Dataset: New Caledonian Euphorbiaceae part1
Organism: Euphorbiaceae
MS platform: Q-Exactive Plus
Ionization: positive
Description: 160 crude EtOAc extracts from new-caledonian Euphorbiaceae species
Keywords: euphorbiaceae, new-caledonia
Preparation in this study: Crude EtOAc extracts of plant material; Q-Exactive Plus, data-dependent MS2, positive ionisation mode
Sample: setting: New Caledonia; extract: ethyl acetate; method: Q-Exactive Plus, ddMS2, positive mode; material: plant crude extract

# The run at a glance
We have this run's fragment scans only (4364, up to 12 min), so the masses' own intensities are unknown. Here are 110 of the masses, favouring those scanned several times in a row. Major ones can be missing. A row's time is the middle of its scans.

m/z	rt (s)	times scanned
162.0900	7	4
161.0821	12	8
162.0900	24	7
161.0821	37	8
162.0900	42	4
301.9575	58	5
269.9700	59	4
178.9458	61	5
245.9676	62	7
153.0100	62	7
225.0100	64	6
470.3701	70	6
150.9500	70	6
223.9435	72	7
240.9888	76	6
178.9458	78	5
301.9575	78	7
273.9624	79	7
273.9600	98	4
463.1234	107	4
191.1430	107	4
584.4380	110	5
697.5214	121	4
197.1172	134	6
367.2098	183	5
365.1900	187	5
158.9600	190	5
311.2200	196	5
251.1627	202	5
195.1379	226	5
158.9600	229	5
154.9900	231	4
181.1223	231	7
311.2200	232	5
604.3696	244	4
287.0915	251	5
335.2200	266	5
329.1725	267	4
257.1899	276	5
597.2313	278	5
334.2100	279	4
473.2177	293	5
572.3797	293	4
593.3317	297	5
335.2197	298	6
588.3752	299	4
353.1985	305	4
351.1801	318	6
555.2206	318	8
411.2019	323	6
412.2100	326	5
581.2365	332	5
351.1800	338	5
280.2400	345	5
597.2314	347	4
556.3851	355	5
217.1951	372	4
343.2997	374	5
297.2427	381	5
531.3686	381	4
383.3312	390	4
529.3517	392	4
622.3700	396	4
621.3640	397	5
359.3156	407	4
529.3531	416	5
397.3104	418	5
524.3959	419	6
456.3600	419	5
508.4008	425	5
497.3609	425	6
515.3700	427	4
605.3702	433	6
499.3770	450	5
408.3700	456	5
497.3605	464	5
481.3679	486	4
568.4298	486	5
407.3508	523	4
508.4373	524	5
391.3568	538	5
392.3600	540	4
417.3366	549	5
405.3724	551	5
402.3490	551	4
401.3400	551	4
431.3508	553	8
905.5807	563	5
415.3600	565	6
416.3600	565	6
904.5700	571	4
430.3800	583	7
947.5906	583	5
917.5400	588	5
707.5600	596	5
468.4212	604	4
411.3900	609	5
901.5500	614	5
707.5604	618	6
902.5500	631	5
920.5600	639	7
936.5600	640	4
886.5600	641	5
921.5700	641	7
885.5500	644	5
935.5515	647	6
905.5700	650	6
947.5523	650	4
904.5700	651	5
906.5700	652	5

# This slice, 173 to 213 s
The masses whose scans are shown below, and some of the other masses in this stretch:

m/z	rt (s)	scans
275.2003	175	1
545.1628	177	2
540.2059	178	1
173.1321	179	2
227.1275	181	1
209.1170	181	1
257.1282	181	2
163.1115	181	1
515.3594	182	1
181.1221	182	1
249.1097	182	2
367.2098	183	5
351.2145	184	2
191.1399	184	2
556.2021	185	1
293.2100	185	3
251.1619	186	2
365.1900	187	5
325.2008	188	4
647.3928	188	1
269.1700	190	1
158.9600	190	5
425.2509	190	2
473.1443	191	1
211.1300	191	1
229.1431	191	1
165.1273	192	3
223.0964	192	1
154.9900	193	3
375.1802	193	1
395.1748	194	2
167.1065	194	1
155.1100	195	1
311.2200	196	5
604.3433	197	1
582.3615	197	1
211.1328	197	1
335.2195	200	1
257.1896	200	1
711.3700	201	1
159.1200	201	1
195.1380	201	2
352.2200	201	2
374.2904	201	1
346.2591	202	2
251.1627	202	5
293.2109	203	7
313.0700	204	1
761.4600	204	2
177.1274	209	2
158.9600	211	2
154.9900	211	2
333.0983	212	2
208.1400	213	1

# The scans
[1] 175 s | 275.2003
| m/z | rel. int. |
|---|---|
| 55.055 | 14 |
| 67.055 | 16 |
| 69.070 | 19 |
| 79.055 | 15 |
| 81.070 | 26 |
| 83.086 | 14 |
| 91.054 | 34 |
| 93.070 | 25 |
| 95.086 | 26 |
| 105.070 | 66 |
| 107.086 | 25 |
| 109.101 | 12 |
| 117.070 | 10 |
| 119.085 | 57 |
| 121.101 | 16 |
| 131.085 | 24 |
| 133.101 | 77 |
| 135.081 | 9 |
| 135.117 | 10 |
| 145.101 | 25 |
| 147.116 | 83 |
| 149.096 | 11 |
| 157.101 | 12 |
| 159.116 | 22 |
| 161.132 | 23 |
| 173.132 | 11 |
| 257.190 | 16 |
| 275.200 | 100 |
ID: C18H28O3, seen as [M+H-H2O]+: FA 18:4;O. The places of the oxygens and of any double bond are not determined.
Peaks:
- 55.055 C4H7+
- 67.055 C5H7+
- 69.070 C5H9+
- 79.055 C6H7+ (loss of C12H20O2)
- 81.070 C6H9+ (loss of C12H18O2)
- 83.086 C6H11+ (loss of C12H16O2)
- 91.054 C7H7+ (loss of C11H20O2)
- 93.070 C7H9+ (loss of C11H18O2)
- 95.086 C7H11+ (loss of C11H16O2)
- 105.070 C8H9+ (loss of C10H18O2)
- 107.086 C8H11+ (loss of C10H16O2)
- 109.101 C8H13+ (loss of C10H14O2)
- 117.070 C9H9+ (loss of C9H18O2)
- 119.085 C9H11+ (loss of C9H16O2)
- 131.085 C10H11+ (loss of C8H16O2)
- 135.081 C9H11O+ (loss of C9H16O)
- 149.096 C10H13O+ (loss of C8H14O)
- 157.101 C12H13+ (loss of C6H14O2)
- 161.132 C12H17+ (loss of C6H10O2)
- 173.132 C13H17+ (loss of C5H10O2)
- 257.190 C18H25O+ (loss of H2O)
- 275.200 precursor

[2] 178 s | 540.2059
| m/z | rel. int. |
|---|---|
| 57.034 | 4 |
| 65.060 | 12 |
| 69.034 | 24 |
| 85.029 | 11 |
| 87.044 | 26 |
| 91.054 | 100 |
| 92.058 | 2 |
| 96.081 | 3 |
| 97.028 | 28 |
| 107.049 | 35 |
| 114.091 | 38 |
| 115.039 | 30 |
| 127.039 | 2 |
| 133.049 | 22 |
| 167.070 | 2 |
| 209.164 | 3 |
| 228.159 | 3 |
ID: Low-mass fragments fit 115.039 C5H7O3+, 91.054 C7H7+, 87.044 C4H7O2+, 85.029 C4H5O2+. Often a marker: 91.054 (benzyl or tropylium); isomers are possible.

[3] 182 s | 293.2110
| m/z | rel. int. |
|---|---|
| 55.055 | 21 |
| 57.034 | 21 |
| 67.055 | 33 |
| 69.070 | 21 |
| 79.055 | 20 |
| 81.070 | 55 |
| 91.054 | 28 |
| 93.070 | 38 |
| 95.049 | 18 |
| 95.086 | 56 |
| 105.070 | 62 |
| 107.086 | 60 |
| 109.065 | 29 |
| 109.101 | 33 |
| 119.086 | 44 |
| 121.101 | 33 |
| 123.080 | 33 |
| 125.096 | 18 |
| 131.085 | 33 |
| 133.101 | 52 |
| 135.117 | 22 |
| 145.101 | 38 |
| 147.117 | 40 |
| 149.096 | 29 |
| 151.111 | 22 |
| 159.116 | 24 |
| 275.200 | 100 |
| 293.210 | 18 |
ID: Lipid FA 18:2;O3 (C18H32O5, [M+H-2H2O]+), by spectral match. The places of the oxygens and of any double bond are not determined.
Peaks:
- 55.055 C4H7+
- 67.055 C5H7+
- 69.070 C5H9+
- 79.055 C6H7+
- 81.070 C6H9+
- 91.054 C7H7+
- 93.070 C7H9+
- 95.049 C6H7O+ (loss of C12H22O2)
- 95.086 C7H11+ (loss of C11H18O3)
- 105.070 C8H9+ (loss of C10H20O3)
- 107.086 C8H11+ (loss of C10H18O3)
- 109.065 C7H9O+ (loss of C11H20O2)
- 109.101 C8H13+ (loss of C10H16O3)
- 119.086 C9H11+ (loss of C9H18O3)
- 123.080 C8H11O+ (loss of C10H18O2)
- 125.096 C8H13O+ (loss of C10H16O2)
- 131.085 C10H11+ (loss of C8H18O3)
- 149.096 C10H13O+ (loss of C8H16O2)
- 151.111 C10H15O+ (loss of C8H14O2)
- 275.200 C18H27O2+ (loss of H2O)
- 293.210 precursor

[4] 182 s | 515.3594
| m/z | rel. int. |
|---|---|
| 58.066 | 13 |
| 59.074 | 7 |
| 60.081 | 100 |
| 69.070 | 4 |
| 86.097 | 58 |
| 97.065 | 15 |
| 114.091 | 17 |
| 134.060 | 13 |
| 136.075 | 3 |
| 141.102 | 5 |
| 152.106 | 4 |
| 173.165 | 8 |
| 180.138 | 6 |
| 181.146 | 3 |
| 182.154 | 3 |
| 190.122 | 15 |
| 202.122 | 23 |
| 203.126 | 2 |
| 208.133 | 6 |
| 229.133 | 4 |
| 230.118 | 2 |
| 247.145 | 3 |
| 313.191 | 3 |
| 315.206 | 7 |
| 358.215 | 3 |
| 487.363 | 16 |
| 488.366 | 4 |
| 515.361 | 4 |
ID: Low-mass fragments fit 86.097 C5H12N+, 60.081 C3H10N+, 58.066 C3H8N+. Often a marker: 86.097 (leucine or isoleucine immonium); isomers are possible.

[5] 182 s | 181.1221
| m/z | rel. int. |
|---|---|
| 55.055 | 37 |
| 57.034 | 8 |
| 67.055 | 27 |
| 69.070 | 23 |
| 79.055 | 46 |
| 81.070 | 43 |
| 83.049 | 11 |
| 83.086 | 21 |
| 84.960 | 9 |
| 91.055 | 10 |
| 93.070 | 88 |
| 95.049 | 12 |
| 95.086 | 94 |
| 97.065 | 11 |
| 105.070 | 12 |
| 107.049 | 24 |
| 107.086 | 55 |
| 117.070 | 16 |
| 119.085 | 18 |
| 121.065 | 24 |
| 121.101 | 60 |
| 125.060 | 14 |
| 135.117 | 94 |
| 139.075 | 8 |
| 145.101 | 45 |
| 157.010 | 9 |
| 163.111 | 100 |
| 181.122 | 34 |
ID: Neutral formula C11H16O2 ([M+H]+); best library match Dihydroactinidiolide, SMILES C1CCC(C)(C)C2=CC(=O)OC12C.
Peaks:
- 55.055 C4H7+ (loss of C7H10O2)
- 67.055 C5H7+ (loss of C6H10O2)
- 69.070 C5H9+ (loss of C6H8O2)
- 79.055 C6H7+ (loss of C5H10O2)
- 81.070 C6H9+ (loss of C5H8O2)
- 91.055 C7H7+ (loss of C4H10O2)
- 93.070 C7H9+ (loss of C4H8O2)
- 95.049 C6H7O+ (loss of C5H10O)
- 95.086 C7H11+ (loss of C4H6O2)
- 97.065 C6H9O+ (loss of C5H8O)
- 105.070 C8H9+ (loss of C3H8O2)
- 107.049 C7H7O+ (loss of C4H10O)
- 107.086 C8H11+ (loss of C3H6O2)
- 119.085 C9H11+ (loss of C2H6O2)
- 121.065 C8H9O+ (loss of C3H8O)
- 125.060 C7H9O2+ (loss of C4H8)
- 139.075 C8H11O2+ (loss of C3H6)
- 163.111 C11H15O+ (loss of H2O)
- 181.122 precursor

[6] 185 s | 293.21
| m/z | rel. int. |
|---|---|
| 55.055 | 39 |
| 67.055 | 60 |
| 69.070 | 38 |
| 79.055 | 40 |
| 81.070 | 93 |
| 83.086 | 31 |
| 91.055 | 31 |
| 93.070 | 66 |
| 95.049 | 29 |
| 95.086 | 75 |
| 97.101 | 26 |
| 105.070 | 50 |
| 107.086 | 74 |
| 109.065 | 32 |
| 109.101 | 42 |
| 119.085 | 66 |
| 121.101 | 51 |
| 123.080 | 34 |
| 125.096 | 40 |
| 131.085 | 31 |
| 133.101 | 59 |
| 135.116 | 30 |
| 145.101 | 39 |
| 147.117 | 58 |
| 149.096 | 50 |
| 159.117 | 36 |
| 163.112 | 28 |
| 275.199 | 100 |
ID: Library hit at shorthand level: FA 18:2;O3 | C18H32O5 | [M+H-2H2O]+. Only the carbons, unsaturation and extra oxygens of the chain are known.
Peaks:
- 55.055 C4H7+
- 67.055 C5H7+
- 69.070 C5H9+
- 79.055 C6H7+
- 81.070 C6H9+
- 83.086 C6H11+
- 91.055 C7H7+
- 93.070 C7H9+
- 95.049 C6H7O+ (loss of C12H22O2)
- 95.086 C7H11+ (loss of C11H18O3)
- 97.101 C7H13+ (loss of C11H16O3)
- 105.070 C8H9+ (loss of C10H20O3)
- 107.086 C8H11+ (loss of C10H18O3)
- 109.065 C7H9O+ (loss of C11H20O2)
- 109.101 C8H13+ (loss of C10H16O3)
- 119.085 C9H11+ (loss of C9H18O3)
- 123.080 C8H11O+ (loss of C10H18O2)
- 125.096 C8H13O+ (loss of C10H16O2)
- 131.085 C10H11+ (loss of C8H18O3)
- 149.096 C10H13O+ (loss of C8H16O2)
- 163.112 C11H15O+ (loss of C7H14O2)
- 275.199 C18H27O2+ (loss of H2O)

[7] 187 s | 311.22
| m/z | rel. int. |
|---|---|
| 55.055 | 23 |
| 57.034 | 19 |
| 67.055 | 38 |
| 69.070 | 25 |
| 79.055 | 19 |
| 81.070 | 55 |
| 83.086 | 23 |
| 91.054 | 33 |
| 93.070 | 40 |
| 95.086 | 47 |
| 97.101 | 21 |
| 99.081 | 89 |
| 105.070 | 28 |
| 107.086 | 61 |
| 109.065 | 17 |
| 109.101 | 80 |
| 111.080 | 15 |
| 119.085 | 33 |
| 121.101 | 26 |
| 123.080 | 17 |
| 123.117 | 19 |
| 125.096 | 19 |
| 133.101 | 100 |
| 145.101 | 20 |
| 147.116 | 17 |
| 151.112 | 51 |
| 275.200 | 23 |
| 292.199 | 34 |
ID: [M+H]+ of C18H30O4. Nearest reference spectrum Sterebin A, CC(=O)C=CC1C(C)(O)C(O)C(O)C2C(C)(C)CCCC21C; the fit is partial, so an isomer is as likely.
Peaks:
- 55.055 C4H7+
- 67.055 C5H7+
- 69.070 C5H9+
- 79.055 C6H7+
- 81.070 C6H9+
- 83.086 C6H11+
- 91.054 C7H7+
- 93.070 C7H9+
- 95.086 C7H11+
- 97.101 C7H13+
- 99.081 C6H11O+
- 105.070 C8H9+
- 107.086 C8H11+
- 109.065 C7H9O+
- 109.101 C8H13+
- 111.080 C7H11O+
- 119.085 C9H11+ (loss of C9H20O4)
- 123.080 C8H11O+ (loss of C10H20O3)
- 123.117 C9H15+ (loss of C9H16O4)
- 125.096 C8H13O+ (loss of C10H18O3)
- 151.112 C10H15O+ (loss of C8H16O3)

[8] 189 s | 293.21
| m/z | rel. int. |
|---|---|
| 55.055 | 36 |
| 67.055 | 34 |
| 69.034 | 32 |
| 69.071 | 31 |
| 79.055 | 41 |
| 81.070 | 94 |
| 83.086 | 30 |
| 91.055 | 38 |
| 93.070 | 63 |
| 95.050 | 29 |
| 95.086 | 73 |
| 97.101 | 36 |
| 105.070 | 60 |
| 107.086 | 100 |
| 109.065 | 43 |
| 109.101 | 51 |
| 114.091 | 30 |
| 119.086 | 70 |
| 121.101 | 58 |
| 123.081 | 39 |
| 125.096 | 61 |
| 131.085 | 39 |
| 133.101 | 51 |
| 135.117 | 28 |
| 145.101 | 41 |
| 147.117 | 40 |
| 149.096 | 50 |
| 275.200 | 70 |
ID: Lipid FA 18:3;O2 (C18H30O4, [M+H-H2O]+), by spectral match. Only the carbons, unsaturation and extra oxygens of the chain are known.
Peaks:
- 55.055 C4H7+
- 67.055 C5H7+
- 69.034 C4H5O+
- 69.071 C5H9+
- 79.055 C6H7+
- 81.070 C6H9+
- 83.086 C6H11+
- 91.055 C7H7+
- 93.070 C7H9+
- 95.050 C6H7O+ (loss of C12H22O2)
- 95.086 C7H11+ (loss of C11H18O3)
- 97.101 C7H13+ (loss of C11H16O3)
- 105.070 C8H9+ (loss of C10H20O3)
- 107.086 C8H11+ (loss of C10H18O3)
- 109.065 C7H9O+ (loss of C11H20O2)
- 109.101 C8H13+ (loss of C10H16O3)
- 119.086 C9H11+ (loss of C9H18O3)
- 123.081 C8H11O+ (loss of C10H18O2)
- 125.096 C8H13O+ (loss of C10H16O2)
- 131.085 C10H11+ (loss of C8H18O3)
- 149.096 C10H13O+ (loss of C8H16O2)
- 275.200 C18H27O2+ (loss of H2O)

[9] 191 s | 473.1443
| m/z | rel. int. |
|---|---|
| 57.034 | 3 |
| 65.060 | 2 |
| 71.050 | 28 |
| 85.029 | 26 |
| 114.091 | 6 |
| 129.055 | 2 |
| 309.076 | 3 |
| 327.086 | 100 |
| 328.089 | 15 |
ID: Low-mass fragments fit 85.029 C4H5O2+.

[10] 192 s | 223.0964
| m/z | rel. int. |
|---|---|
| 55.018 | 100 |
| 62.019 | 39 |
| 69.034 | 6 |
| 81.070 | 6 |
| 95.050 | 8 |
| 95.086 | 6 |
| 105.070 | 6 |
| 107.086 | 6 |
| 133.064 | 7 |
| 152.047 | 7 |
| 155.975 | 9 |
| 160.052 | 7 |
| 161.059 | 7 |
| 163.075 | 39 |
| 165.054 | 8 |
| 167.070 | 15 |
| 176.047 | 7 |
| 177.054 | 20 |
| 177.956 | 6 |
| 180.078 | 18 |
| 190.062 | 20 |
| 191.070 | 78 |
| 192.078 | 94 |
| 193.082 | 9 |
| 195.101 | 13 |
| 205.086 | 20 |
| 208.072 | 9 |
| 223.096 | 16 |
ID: [M+H]+ of C12H14O4. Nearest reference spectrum 3,4,5-trimethoxycinnamic aldehyde, COc1cc(C=CC=O)cc(OC)c1OC; the fit is partial, so an isomer is as likely. Alternative with the same formula: Apiole (C=CCc1cc(OC)c2c(c1OC)OCO2).
Peaks:
- 55.018 C3H3O+ (loss of C9H12O3)
- 81.070 C6H9+ (loss of C6H6O4)
- 95.086 C7H11+ (loss of C5H4O4)
- 133.064 C9H9O+ (loss of C3H6O3)
- 161.059 C10H9O2+ (loss of C2H6O2)
- 163.075 C10H11O2+ (loss of C2H4O2)
- 165.054 C9H9O3+ (loss of C3H6O)
- 167.070 C9H11O3+ (loss of C3H4O)
- 177.054 C10H9O3+ (loss of C2H6O)
- 180.078 C10H12O3+•
- 190.062 C11H10O3+•
- 191.070 C11H11O3+ (loss of CH4O)
- 192.078 C11H12O3+•
- 195.101 C11H15O3+ (loss of CO)
- 205.086 C12H13O3+ (loss of H2O)
- 223.096 precursor

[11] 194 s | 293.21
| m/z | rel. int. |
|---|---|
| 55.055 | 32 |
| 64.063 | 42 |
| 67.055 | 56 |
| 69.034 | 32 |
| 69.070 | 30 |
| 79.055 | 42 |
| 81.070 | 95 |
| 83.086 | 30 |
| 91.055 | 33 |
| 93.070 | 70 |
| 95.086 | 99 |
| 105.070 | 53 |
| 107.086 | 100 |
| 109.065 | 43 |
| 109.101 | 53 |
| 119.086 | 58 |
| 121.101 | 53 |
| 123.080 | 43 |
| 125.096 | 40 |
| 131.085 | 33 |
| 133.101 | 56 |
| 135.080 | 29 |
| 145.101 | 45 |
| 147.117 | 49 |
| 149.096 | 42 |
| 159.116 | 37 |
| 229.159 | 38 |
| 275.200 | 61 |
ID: [M+H-H2O]+ of FA 18:3;O2, C18H30O4; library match, given at the level the spectrum supports. Only the carbons, unsaturation and extra oxygens of the chain are known.
Peaks:
- 55.055 C4H7+
- 67.055 C5H7+
- 69.034 C4H5O+
- 69.070 C5H9+
- 79.055 C6H7+
- 81.070 C6H9+
- 83.086 C6H11+
- 91.055 C7H7+
- 93.070 C7H9+
- 95.086 C7H11+ (loss of C11H18O3)
- 105.070 C8H9+ (loss of C10H20O3)
- 107.086 C8H11+ (loss of C10H18O3)
- 109.065 C7H9O+ (loss of C11H20O2)
- 109.101 C8H13+ (loss of C10H16O3)
- 119.086 C9H11+ (loss of C9H18O3)
- 123.080 C8H11O+ (loss of C10H18O2)
- 125.096 C8H13O+ (loss of C10H16O2)
- 131.085 C10H11+ (loss of C8H18O3)
- 135.080 C9H11O+ (loss of C9H18O2)
- 149.096 C10H13O+ (loss of C8H16O2)
- 275.200 C18H27O2+ (loss of H2O)

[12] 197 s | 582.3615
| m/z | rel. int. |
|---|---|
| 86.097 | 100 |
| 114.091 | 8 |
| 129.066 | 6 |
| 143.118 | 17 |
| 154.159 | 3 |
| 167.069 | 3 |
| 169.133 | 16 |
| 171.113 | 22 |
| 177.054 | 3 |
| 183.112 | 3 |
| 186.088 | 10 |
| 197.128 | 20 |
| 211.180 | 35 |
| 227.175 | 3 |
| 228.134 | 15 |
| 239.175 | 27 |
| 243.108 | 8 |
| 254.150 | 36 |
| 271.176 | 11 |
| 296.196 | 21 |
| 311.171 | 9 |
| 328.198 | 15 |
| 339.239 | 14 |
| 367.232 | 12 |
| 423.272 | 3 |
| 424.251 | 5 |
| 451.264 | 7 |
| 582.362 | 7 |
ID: Low-mass fragments fit 129.066 C5H9N2O2+, 86.097 C5H12N+. Often a marker: 86.097 (leucine or isoleucine immonium); isomers are possible.

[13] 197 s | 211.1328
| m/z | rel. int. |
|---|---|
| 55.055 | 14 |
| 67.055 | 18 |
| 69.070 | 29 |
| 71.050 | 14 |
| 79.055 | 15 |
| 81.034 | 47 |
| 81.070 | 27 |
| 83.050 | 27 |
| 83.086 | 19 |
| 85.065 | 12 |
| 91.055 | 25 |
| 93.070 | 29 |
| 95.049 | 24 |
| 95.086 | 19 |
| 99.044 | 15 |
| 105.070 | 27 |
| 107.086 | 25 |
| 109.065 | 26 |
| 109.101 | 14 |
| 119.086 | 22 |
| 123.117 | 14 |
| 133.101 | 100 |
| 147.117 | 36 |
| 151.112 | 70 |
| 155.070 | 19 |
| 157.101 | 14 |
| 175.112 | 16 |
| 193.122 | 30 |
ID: [M+H]+, C12H18O3, CCC=CCC1C(=O)CCC1CC(=O)O, Jasmonic acid [level 2] Isomers are not excluded.
Peaks:
- 55.055 C4H7+ from *C=CCC
- 67.055 C5H7+ (loss of C7H12O3)
- 69.070 C5H9+ from *CC=CCC
- 71.050 C4H7O+ (loss of C8H12O2)
- 79.055 C6H7+ (loss of C6H12O3)
- 81.070 C6H9+ (loss of C6H10O3)
- 83.050 C5H7O+ (loss of C7H12O2)
- 83.086 C6H11+ (loss of C6H8O3)
- 85.065 C5H9O+ (loss of C7H10O2)
- 91.055 C7H7+ (loss of C5H12O3)
- 93.070 C7H9+ (loss of C5H10O3)
- 95.049 C6H7O+ (loss of C6H12O2)
- 95.086 C7H11+ (loss of C5H8O3)
- 105.070 C8H9+ (loss of C4H10O3)
- 107.086 C8H11+ (loss of C4H8O3)
- 109.065 C7H9O+ (loss of C5H10O2)
- 109.101 C8H13+ (loss of C4H6O3)
- 119.086 C9H11+ (loss of C3H8O3)
- 123.117 C9H15+ (loss of C3H4O3)
- 151.112 C10H15O+ from *C1CCC(=O)C1CC=CCC
- 155.070 C8H11O3+ from *CC1C(=O)CCC1CC(=O)O
- 157.101 C12H13+ (loss of 3 H2O)
- 175.112 C12H15O+ (loss of 2 H2O)
- 193.122 C12H17O2+ (loss of H2O)

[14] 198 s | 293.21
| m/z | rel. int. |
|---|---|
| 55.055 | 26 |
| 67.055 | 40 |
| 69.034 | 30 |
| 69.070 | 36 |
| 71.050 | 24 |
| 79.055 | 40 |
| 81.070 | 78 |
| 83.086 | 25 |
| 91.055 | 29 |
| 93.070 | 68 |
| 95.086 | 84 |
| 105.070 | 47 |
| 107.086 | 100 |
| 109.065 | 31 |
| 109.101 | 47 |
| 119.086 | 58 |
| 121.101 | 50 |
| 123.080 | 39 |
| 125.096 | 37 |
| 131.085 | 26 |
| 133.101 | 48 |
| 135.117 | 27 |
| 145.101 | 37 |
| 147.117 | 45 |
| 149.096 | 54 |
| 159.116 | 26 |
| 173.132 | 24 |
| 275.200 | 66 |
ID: C18H30O4, seen as [M+H-H2O]+: FA 18:3;O2. The places of the oxygens and of any double bond are not determined.
Peaks:
- 55.055 C4H7+
- 67.055 C5H7+
- 69.034 C4H5O+
- 69.070 C5H9+
- 71.050 C4H7O+
- 79.055 C6H7+
- 81.070 C6H9+
- 83.086 C6H11+
- 91.055 C7H7+
- 93.070 C7H9+
- 95.086 C7H11+ (loss of C11H18O3)
- 105.070 C8H9+ (loss of C10H20O3)
- 107.086 C8H11+ (loss of C10H18O3)
- 109.065 C7H9O+ (loss of C11H20O2)
- 109.101 C8H13+ (loss of C10H16O3)
- 119.086 C9H11+ (loss of C9H18O3)
- 123.080 C8H11O+ (loss of C10H18O2)
- 125.096 C8H13O+ (loss of C10H16O2)
- 131.085 C10H11+ (loss of C8H18O3)
- 149.096 C10H13O+ (loss of C8H16O2)
- 275.200 C18H27O2+ (loss of H2O)

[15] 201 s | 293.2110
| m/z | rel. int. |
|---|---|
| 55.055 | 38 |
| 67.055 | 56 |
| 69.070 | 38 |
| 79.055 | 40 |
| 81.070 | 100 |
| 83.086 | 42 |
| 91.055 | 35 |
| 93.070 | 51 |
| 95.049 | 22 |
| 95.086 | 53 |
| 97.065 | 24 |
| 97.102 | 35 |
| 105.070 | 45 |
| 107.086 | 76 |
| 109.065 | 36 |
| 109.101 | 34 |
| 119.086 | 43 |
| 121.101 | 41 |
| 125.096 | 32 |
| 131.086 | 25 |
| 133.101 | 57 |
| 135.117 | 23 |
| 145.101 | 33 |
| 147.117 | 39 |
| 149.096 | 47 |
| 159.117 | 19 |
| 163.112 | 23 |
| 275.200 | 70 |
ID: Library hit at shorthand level: FA 18:2;O3 | C18H32O5 | [M+H-2H2O]+.
Peaks:
- 55.055 C4H7+
- 67.055 C5H7+
- 69.070 C5H9+
- 79.055 C6H7+
- 81.070 C6H9+
- 83.086 C6H11+
- 91.055 C7H7+
- 93.070 C7H9+
- 95.049 C6H7O+ (loss of C12H22O2)
- 95.086 C7H11+ (loss of C11H18O3)
- 97.065 C6H9O+ (loss of C12H20O2)
- 97.102 C7H13+ (loss of C11H16O3)
- 105.070 C8H9+ (loss of C10H20O3)
- 107.086 C8H11+ (loss of C10H18O3)
- 109.065 C7H9O+ (loss of C11H20O2)
- 109.101 C8H13+ (loss of C10H16O3)
- 119.086 C9H11+ (loss of C9H18O3)
- 125.096 C8H13O+ (loss of C10H16O2)
- 131.086 C10H11+ (loss of C8H18O3)
- 149.096 C10H13O+ (loss of C8H16O2)
- 163.112 C11H15O+ (loss of C7H14O2)
- 275.200 C18H27O2+ (loss of H2O)

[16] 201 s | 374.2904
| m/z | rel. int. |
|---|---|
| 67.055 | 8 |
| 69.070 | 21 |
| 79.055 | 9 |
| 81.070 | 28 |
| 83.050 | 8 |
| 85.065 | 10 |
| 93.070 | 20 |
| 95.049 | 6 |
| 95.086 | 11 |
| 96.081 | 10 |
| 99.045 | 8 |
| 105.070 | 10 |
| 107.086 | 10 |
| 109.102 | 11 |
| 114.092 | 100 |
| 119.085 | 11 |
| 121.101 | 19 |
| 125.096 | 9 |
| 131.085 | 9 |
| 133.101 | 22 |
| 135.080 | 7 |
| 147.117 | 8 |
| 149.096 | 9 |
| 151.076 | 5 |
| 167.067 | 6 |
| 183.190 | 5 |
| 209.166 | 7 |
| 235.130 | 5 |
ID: Low-mass fragments fit 119.085 C9H11+, 109.102 C8H13+, 107.086 C8H11+, 105.070 C8H9+, 99.045 C5H7O2+, 96.081 C6H10N+, 95.086 C7H11+, 93.070 C7H9+, 81.070 C6H9+, 79.055 C6H7+, 69.070 C5H9+, 67.055 C5H7+.

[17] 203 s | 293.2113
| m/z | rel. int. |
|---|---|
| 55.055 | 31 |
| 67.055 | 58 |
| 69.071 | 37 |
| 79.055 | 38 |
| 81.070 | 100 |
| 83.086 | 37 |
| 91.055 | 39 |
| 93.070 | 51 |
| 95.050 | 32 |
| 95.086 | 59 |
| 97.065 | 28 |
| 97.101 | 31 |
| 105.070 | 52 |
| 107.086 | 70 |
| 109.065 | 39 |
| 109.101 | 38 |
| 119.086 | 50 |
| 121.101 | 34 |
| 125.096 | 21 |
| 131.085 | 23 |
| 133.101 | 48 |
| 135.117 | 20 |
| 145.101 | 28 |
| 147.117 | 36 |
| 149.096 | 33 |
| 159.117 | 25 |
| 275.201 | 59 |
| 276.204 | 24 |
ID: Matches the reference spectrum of FA 18:3;O2: C18H30O4, ion [M+H-H2O]+.
Peaks:
- 55.055 C4H7+
- 67.055 C5H7+
- 69.071 C5H9+
- 79.055 C6H7+
- 81.070 C6H9+
- 83.086 C6H11+
- 91.055 C7H7+
- 93.070 C7H9+
- 95.050 C6H7O+ (loss of C12H22O2)
- 95.086 C7H11+ (loss of C11H18O3)
- 97.065 C6H9O+ (loss of C12H20O2)
- 97.101 C7H13+ (loss of C11H16O3)
- 105.070 C8H9+ (loss of C10H20O3)
- 107.086 C8H11+ (loss of C10H18O3)
- 109.065 C7H9O+ (loss of C11H20O2)
- 109.101 C8H13+ (loss of C10H16O3)
- 119.086 C9H11+ (loss of C9H18O3)
- 125.096 C8H13O+ (loss of C10H16O2)
- 131.085 C10H11+ (loss of C8H18O3)
- 149.096 C10H13O+ (loss of C8H16O2)
- 275.201 C18H27O2+ (loss of H2O)

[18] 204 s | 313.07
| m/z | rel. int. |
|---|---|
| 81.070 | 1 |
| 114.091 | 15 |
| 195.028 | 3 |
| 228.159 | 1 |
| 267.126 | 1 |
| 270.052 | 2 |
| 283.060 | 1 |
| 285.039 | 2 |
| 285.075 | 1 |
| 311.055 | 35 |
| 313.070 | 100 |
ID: Unknown.

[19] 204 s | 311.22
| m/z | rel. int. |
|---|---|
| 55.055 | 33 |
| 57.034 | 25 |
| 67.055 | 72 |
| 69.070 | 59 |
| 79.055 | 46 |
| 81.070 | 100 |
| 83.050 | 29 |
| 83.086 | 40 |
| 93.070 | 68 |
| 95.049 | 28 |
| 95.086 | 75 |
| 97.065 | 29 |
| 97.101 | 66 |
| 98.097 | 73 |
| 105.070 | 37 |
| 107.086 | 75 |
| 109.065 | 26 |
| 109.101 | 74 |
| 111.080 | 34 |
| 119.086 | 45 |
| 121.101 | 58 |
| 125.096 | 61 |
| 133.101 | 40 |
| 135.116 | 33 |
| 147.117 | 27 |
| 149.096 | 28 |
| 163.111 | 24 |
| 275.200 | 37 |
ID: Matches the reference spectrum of Sterebin A. Formula C18H30O4, ion [M+H]+, structure CC(=O)C=CC1C(C)(O)C(O)C(O)C2C(C)(C)CCCC21C.
Peaks:
- 55.055 C4H7+
- 57.034 C3H5O+
- 67.055 C5H7+
- 69.070 C5H9+
- 79.055 C6H7+
- 81.070 C6H9+
- 83.050 C5H7O+
- 83.086 C6H11+
- 93.070 C7H9+
- 95.049 C6H7O+
- 95.086 C7H11+
- 97.065 C6H9O+
- 97.101 C7H13+
- 105.070 C8H9+
- 107.086 C8H11+
- 109.065 C7H9O+
- 109.101 C8H13+
- 111.080 C7H11O+
- 119.086 C9H11+ (loss of C9H20O4)
- 125.096 C8H13O+ (loss of C10H18O3)
- 149.096 C10H13O+ (loss of C8H18O3)

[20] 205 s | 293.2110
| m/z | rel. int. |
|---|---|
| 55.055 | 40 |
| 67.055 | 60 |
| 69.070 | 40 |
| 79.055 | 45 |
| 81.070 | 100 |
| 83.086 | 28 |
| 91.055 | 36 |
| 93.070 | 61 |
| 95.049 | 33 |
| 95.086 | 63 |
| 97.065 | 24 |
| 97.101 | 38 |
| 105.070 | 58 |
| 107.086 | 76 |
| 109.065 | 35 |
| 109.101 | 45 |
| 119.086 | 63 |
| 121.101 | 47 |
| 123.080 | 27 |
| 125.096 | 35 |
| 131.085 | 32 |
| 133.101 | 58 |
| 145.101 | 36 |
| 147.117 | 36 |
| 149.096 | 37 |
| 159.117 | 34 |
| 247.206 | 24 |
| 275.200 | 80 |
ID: [M+H-2H2O]+ of FA 18:2;O3, C18H32O5; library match, given at the level the spectrum supports. Only the carbons, unsaturation and extra oxygens of the chain are known.
Peaks:
- 55.055 C4H7+
- 67.055 C5H7+
- 69.070 C5H9+
- 79.055 C6H7+
- 81.070 C6H9+
- 83.086 C6H11+
- 91.055 C7H7+
- 93.070 C7H9+
- 95.049 C6H7O+ (loss of C12H22O2)
- 95.086 C7H11+ (loss of C11H18O3)
- 97.065 C6H9O+ (loss of C12H20O2)
- 97.101 C7H13+ (loss of C11H16O3)
- 105.070 C8H9+ (loss of C10H20O3)
- 107.086 C8H11+ (loss of C10H18O3)
- 109.065 C7H9O+ (loss of C11H20O2)
- 109.101 C8H13+ (loss of C10H16O3)
- 119.086 C9H11+ (loss of C9H18O3)
- 123.080 C8H11O+ (loss of C10H18O2)
- 125.096 C8H13O+ (loss of C10H16O2)
- 131.085 C10H11+ (loss of C8H18O3)
- 149.096 C10H13O+ (loss of C8H16O2)
- 247.206 C17H27O+ (loss of CH2O2)
- 275.200 C18H27O2+ (loss of H2O)

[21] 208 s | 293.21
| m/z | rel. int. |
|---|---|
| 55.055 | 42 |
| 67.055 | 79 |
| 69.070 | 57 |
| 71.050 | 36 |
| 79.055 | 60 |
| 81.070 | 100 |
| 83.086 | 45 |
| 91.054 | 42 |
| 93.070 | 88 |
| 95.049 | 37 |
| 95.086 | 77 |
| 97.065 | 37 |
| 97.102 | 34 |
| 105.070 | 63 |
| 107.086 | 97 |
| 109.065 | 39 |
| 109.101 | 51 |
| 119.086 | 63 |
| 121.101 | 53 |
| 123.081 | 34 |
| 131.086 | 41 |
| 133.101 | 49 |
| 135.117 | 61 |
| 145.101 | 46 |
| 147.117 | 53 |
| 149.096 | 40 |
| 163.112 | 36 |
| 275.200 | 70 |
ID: FA 18:3;O2, C18H30O4, [M+H-H2O]+ (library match).
Peaks:
- 55.055 C4H7+
- 67.055 C5H7+
- 69.070 C5H9+
- 71.050 C4H7O+
- 79.055 C6H7+
- 81.070 C6H9+
- 83.086 C6H11+
- 91.054 C7H7+
- 93.070 C7H9+
- 95.049 C6H7O+ (loss of C12H22O2)
- 95.086 C7H11+ (loss of C11H18O3)
- 97.065 C6H9O+ (loss of C12H20O2)
- 97.102 C7H13+ (loss of C11H16O3)
- 105.070 C8H9+ (loss of C10H20O3)
- 107.086 C8H11+ (loss of C10H18O3)
- 109.065 C7H9O+ (loss of C11H20O2)
- 109.101 C8H13+ (loss of C10H16O3)
- 119.086 C9H11+ (loss of C9H18O3)
- 123.081 C8H11O+ (loss of C10H18O2)
- 131.086 C10H11+ (loss of C8H18O3)
- 149.096 C10H13O+ (loss of C8H16O2)
- 163.112 C11H15O+ (loss of C7H14O2)
- 275.200 C18H27O2+ (loss of H2O)

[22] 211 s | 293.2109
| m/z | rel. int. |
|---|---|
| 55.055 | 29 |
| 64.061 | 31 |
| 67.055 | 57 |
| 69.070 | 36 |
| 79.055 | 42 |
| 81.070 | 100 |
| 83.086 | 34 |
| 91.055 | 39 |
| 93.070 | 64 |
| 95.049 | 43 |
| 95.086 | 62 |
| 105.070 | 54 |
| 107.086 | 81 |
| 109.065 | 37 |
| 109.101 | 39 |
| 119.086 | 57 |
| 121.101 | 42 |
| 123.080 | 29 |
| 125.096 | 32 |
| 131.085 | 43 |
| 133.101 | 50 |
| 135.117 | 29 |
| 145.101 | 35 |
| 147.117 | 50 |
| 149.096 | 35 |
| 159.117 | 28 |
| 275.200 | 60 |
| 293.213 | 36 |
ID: FA 18:3;O2, C18H30O4, [M+H-H2O]+ (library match). Only the carbons, unsaturation and extra oxygens of the chain are known.
Peaks:
- 55.055 C4H7+
- 67.055 C5H7+
- 69.070 C5H9+
- 79.055 C6H7+
- 81.070 C6H9+
- 83.086 C6H11+
- 91.055 C7H7+
- 93.070 C7H9+
- 95.049 C6H7O+ (loss of C12H22O2)
- 95.086 C7H11+ (loss of C11H18O3)
- 105.070 C8H9+ (loss of C10H20O3)
- 107.086 C8H11+ (loss of C10H18O3)
- 109.065 C7H9O+ (loss of C11H20O2)
- 109.101 C8H13+ (loss of C10H16O3)
- 119.086 C9H11+ (loss of C9H18O3)
- 123.080 C8H11O+ (loss of C10H18O2)
- 125.096 C8H13O+ (loss of C10H16O2)
- 131.085 C10H11+ (loss of C8H18O3)
- 149.096 C10H13O+ (loss of C8H16O2)
- 275.200 C18H27O2+ (loss of H2O)
- 293.213 precursor

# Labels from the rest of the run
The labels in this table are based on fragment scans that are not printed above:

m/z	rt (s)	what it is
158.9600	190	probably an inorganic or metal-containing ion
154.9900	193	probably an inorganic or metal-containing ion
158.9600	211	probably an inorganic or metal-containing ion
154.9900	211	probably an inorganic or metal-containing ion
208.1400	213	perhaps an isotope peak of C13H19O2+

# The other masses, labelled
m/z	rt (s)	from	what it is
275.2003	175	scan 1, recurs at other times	putatively FA 18:4;O, C18H28O3 [M+H-H2O]+ (perhaps background, or a peak's tail)
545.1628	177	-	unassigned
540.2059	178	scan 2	unassigned
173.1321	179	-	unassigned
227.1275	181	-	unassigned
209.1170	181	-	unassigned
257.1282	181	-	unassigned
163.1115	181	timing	probably [M+H-H2O]+ of the molecule that gives 181.1221 (putatively Dihydroactinidiolide)
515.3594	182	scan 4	unassigned
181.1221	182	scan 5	putatively Dihydroactinidiolide, C11H16O2 [M+H]+
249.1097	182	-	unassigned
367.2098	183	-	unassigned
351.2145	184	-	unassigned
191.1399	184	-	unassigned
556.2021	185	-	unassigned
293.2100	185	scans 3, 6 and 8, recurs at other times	putatively FA 18:2;O3, C18H32O5 [M+H-2H2O]+ (perhaps background, or a peak's tail)
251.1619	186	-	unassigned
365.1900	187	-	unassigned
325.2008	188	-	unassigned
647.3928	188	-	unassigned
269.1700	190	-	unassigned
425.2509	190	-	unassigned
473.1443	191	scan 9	unassigned
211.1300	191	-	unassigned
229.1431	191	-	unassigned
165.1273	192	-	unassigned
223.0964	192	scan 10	tentatively 3,4,5-trimethoxycinnamic aldehyde or an isomer, C12H14O4 [M+H]+
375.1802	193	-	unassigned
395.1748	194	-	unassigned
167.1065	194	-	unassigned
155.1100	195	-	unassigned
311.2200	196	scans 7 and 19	putatively Sterebin A, C18H30O4 [M+H]+
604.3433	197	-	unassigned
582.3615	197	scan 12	unassigned
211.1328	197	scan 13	putatively Jasmonic acid, C12H18O3 [M+H]+
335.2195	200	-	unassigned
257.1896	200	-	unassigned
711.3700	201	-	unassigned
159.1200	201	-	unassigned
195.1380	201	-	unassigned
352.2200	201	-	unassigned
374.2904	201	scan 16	unassigned
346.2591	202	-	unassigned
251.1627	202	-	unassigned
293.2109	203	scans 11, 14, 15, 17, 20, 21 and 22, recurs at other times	putatively FA 18:3;O2, C18H30O4 [M+H-H2O]+ (perhaps background, or a peak's tail)
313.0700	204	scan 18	unassigned
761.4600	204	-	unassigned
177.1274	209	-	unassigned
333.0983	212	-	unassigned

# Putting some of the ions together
- At 182 s, 2 masses probably come from one molecule, putatively Dihydroactinidiolide (C11H16O2): 181.1221 [M+H]+ and 163.1115 [M+H-H2O]+.